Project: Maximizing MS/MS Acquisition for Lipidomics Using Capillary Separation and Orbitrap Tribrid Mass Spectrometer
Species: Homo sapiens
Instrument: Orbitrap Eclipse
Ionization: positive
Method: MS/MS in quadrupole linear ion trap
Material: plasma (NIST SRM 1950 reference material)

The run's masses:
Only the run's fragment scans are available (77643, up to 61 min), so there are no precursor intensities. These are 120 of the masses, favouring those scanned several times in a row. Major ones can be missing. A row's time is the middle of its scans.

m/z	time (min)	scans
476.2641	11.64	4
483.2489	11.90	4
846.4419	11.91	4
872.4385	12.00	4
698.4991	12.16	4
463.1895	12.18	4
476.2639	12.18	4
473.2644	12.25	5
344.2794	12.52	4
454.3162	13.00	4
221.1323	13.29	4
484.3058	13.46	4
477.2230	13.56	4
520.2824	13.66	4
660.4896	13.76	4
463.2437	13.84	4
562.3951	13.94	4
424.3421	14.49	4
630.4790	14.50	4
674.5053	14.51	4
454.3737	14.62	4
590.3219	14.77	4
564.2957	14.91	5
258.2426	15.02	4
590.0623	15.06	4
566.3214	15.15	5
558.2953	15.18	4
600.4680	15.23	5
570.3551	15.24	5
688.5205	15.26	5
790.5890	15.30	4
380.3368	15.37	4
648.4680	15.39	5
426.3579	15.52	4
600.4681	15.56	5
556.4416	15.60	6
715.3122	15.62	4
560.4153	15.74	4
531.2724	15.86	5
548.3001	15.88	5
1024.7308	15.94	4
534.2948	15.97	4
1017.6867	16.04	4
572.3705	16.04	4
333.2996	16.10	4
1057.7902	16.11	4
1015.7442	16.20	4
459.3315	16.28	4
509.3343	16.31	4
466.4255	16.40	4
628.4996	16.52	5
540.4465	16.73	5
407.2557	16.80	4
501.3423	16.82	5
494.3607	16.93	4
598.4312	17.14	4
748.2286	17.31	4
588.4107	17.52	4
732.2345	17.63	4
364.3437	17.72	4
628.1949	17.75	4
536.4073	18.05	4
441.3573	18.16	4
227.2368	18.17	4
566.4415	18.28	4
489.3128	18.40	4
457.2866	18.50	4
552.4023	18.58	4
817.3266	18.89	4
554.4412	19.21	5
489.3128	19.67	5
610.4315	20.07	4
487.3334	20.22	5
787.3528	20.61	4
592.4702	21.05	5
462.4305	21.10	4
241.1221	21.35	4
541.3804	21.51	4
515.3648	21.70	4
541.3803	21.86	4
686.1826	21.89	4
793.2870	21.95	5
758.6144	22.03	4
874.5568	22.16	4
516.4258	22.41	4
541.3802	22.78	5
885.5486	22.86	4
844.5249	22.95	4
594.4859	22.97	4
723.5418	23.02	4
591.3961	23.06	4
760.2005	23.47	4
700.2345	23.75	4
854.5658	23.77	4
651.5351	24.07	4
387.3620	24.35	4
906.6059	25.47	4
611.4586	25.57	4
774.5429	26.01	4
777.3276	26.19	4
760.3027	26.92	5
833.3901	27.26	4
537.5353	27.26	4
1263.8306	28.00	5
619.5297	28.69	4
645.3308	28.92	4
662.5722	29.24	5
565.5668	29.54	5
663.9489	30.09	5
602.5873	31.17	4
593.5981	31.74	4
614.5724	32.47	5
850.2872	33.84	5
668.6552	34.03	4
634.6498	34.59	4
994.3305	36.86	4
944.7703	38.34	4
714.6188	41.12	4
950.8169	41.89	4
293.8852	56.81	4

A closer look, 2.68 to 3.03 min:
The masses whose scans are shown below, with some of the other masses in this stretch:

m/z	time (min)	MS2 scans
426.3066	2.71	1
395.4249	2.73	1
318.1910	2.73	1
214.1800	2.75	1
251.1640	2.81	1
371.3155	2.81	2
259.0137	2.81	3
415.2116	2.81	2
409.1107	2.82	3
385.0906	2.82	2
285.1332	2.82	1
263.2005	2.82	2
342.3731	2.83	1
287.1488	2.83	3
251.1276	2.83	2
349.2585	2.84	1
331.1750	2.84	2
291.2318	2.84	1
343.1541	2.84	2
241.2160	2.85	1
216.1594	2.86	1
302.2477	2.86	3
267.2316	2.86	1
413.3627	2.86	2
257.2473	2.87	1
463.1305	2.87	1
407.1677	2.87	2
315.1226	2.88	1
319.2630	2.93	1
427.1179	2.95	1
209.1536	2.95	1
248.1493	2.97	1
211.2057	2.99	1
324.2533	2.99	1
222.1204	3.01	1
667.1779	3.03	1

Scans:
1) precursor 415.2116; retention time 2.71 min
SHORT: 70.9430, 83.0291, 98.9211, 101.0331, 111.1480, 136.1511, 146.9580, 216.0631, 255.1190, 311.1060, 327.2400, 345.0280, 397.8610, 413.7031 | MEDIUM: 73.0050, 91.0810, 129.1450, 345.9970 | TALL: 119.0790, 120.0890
Ion formula probably C24H31O6+. This scan alone may not settle the call. Some main peaks are unassigned, so the spectrum may be mixed.

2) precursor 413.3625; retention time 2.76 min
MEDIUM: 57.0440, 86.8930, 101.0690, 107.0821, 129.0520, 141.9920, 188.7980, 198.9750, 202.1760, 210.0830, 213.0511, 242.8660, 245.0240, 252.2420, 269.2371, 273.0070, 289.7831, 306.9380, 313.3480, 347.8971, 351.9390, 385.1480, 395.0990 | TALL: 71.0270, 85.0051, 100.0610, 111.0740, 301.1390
No formula scored well. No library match.

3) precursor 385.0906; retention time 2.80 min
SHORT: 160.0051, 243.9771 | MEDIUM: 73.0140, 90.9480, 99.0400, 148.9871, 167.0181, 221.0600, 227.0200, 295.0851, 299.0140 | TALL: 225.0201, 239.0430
Likely siloxane background ion. This scan alone may not settle the call. Confidence 0.93.

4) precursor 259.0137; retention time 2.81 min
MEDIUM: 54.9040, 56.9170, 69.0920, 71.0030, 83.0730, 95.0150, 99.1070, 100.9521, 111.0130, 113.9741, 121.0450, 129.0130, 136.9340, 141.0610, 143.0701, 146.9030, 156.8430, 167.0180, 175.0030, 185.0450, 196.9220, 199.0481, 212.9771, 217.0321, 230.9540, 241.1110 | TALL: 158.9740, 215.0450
No formula scored well. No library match.

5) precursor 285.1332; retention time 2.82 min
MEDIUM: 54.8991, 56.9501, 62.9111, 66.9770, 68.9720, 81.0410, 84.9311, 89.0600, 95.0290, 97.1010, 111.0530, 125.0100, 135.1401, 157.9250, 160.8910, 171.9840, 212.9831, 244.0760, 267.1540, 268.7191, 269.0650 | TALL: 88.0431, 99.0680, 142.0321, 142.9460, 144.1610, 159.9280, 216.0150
No formula scored well. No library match.

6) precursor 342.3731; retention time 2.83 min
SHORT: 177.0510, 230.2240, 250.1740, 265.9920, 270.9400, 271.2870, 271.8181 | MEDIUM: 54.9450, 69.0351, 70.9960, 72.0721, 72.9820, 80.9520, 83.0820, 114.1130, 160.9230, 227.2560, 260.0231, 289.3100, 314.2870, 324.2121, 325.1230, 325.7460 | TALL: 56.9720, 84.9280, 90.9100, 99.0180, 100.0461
No formula scored well. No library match.

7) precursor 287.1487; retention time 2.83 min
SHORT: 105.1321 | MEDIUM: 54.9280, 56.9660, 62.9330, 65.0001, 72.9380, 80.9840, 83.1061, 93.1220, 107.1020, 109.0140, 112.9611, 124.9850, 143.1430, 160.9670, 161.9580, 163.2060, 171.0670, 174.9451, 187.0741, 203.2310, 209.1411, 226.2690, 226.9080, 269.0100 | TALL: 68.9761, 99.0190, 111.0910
No formula scored well. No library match.

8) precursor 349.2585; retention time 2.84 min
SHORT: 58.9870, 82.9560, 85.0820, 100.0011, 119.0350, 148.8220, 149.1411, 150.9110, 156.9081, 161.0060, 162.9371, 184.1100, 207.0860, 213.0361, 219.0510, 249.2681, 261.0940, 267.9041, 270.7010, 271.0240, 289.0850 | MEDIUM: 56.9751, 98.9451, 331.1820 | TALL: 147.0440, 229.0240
Ion formula probably C18H37O6+.

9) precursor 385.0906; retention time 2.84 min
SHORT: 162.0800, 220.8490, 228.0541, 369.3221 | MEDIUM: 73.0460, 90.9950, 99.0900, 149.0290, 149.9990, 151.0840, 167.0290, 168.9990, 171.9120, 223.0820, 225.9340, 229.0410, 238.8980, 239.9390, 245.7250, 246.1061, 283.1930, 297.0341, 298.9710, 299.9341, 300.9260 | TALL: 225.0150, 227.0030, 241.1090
Likely siloxane background ion. This scan alone may not settle the call. Confidence 0.93.

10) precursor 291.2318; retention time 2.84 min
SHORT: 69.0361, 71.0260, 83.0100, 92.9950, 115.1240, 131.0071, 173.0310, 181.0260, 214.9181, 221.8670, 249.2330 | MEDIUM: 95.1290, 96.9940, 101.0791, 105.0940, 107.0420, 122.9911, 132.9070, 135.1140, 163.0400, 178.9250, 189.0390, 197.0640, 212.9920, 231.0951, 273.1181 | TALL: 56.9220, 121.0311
Ion formula probably C19H31O2+. Some main peaks are unassigned, so the spectrum may be mixed.

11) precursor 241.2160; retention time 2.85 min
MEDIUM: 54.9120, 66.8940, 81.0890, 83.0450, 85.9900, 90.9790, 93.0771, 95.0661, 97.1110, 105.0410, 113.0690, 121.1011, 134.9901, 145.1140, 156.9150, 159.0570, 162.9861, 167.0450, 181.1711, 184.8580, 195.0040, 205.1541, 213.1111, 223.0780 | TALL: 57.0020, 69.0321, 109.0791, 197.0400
No formula scored well. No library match.

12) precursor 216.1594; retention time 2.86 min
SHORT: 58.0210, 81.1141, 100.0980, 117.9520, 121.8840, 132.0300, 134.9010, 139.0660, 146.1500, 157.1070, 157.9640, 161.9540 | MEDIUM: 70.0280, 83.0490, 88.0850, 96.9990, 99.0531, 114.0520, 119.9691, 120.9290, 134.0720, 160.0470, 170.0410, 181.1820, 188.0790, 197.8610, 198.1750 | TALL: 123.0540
Ion formula probably C11H22NO3+. Some main peaks are unassigned, so the spectrum may be mixed.

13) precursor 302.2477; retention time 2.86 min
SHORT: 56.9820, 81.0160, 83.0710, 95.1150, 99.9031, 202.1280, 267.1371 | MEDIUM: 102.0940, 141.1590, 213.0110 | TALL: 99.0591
Ion formula probably C20H32NO+. Some main peaks are unassigned, so the spectrum may be mixed.

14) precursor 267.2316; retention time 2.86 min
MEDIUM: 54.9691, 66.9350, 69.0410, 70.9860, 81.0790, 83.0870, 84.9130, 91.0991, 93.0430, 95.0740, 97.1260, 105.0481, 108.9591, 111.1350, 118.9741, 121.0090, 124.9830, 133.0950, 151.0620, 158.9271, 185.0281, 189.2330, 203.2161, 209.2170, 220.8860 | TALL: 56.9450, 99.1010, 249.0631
Losses from the precursor: CH2O2 + H2O to 203.2161. No formula scored well. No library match.

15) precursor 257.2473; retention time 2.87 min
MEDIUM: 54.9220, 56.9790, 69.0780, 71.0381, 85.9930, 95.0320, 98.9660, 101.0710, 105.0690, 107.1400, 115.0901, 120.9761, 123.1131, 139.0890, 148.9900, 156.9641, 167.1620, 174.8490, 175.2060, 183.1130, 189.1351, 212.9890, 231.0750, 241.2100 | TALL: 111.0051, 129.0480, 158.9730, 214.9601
Ion formula probably C16H33O2+. Some main peaks are unassigned, so the spectrum may be mixed.

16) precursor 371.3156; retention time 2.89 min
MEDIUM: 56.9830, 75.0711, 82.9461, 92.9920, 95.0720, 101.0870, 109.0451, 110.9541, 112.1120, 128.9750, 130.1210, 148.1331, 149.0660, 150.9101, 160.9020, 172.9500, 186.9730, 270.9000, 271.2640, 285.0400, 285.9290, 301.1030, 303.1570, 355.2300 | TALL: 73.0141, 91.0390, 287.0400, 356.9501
No formula scored well. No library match.

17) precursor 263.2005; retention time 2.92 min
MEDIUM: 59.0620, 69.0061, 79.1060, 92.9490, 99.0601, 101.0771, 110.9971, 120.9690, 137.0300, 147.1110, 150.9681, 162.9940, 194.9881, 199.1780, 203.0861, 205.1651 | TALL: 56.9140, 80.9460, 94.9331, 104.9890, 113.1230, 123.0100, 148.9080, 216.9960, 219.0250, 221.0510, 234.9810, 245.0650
Ion formula probably C17H27O2+. Some main peaks are unassigned, so the spectrum may be mixed.

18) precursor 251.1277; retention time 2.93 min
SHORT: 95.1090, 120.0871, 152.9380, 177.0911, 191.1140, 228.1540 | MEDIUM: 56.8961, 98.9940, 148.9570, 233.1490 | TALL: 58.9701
The ion is C14H19O4+. This scan alone may not settle the call. Some main peaks are unassigned, so the spectrum may be mixed.

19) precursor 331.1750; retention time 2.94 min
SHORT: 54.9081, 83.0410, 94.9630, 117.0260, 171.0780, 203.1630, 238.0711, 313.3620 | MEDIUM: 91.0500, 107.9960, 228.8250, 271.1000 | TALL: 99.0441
Ion formula probably C16H27O7+. Confidence 0.57.
Annotated peaks:
- 99.0441 C5H7O2+
- 203.1630 C11H23O3+ (loss of C5H4O4)

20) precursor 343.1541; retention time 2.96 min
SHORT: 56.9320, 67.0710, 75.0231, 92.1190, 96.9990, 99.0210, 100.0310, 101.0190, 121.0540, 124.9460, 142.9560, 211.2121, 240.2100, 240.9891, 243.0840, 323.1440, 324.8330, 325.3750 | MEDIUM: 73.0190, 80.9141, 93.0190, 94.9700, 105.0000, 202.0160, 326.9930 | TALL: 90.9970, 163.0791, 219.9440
Ion formula probably C20H23O5+. Some main peaks are unassigned, so the spectrum may be mixed.

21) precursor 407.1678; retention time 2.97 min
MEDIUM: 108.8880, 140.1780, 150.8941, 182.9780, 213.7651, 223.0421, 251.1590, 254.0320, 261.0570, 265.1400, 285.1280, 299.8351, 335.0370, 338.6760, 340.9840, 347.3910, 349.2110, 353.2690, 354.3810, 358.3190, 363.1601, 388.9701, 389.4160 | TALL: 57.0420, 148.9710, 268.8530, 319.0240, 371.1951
Ion formula probably C19H28NaO8+.

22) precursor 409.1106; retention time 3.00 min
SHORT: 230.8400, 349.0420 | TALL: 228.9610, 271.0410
Ion formula probably C17H22NaO10+.

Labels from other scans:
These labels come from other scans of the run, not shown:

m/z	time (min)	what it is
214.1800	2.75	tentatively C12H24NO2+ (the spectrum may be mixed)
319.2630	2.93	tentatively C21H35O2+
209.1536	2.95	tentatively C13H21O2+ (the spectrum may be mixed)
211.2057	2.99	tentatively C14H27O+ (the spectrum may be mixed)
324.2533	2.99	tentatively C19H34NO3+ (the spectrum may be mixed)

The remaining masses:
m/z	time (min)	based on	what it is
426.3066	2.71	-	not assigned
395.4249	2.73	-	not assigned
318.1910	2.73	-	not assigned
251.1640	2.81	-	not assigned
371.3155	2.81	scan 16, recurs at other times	not assigned (perhaps background, or a peak's tail)
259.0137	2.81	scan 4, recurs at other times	not assigned (perhaps background, or a peak's tail)
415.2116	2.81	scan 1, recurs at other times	tentatively C24H31O6+ (the spectrum may be mixed) (perhaps background, or a peak's tail)
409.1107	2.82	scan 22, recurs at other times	tentatively C17H22NaO10+ (perhaps background, or a peak's tail)
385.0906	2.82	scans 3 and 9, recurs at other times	probably a siloxane background ion (perhaps background, or a peak's tail)
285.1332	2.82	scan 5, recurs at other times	not assigned (perhaps background, or a peak's tail)
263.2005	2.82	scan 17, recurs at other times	tentatively C17H27O2+ (the spectrum may be mixed) (perhaps background, or a peak's tail)
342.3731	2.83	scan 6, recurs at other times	not assigned (perhaps background, or a peak's tail)
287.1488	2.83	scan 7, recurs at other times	not assigned (perhaps background, or a peak's tail)
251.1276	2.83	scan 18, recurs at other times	probably C14H19O4+ (the spectrum may be mixed) (perhaps background, or a peak's tail)
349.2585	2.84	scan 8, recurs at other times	tentatively C18H37O6+ (perhaps background, or a peak's tail)
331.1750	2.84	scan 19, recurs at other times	tentatively C16H27O7+ (perhaps background, or a peak's tail)
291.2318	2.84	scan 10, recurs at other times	tentatively C19H31O2+ (the spectrum may be mixed) (perhaps background, or a peak's tail)
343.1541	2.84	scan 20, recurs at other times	tentatively C20H23O5+ (the spectrum may be mixed) (perhaps background, or a peak's tail)
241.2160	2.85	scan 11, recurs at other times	not assigned (perhaps background, or a peak's tail)
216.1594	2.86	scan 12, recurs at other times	tentatively C11H22NO3+ (the spectrum may be mixed) (perhaps background, or a peak's tail)
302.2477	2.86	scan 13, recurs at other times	tentatively C20H32NO+ (the spectrum may be mixed) (perhaps background, or a peak's tail)
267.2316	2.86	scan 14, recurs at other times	not assigned (perhaps background, or a peak's tail)
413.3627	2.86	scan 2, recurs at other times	not assigned (perhaps background, or a peak's tail)
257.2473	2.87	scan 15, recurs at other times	tentatively C16H33O2+ (the spectrum may be mixed) (perhaps background, or a peak's tail)
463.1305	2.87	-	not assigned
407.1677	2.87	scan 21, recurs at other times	tentatively C19H28NaO8+ (perhaps background, or a peak's tail)
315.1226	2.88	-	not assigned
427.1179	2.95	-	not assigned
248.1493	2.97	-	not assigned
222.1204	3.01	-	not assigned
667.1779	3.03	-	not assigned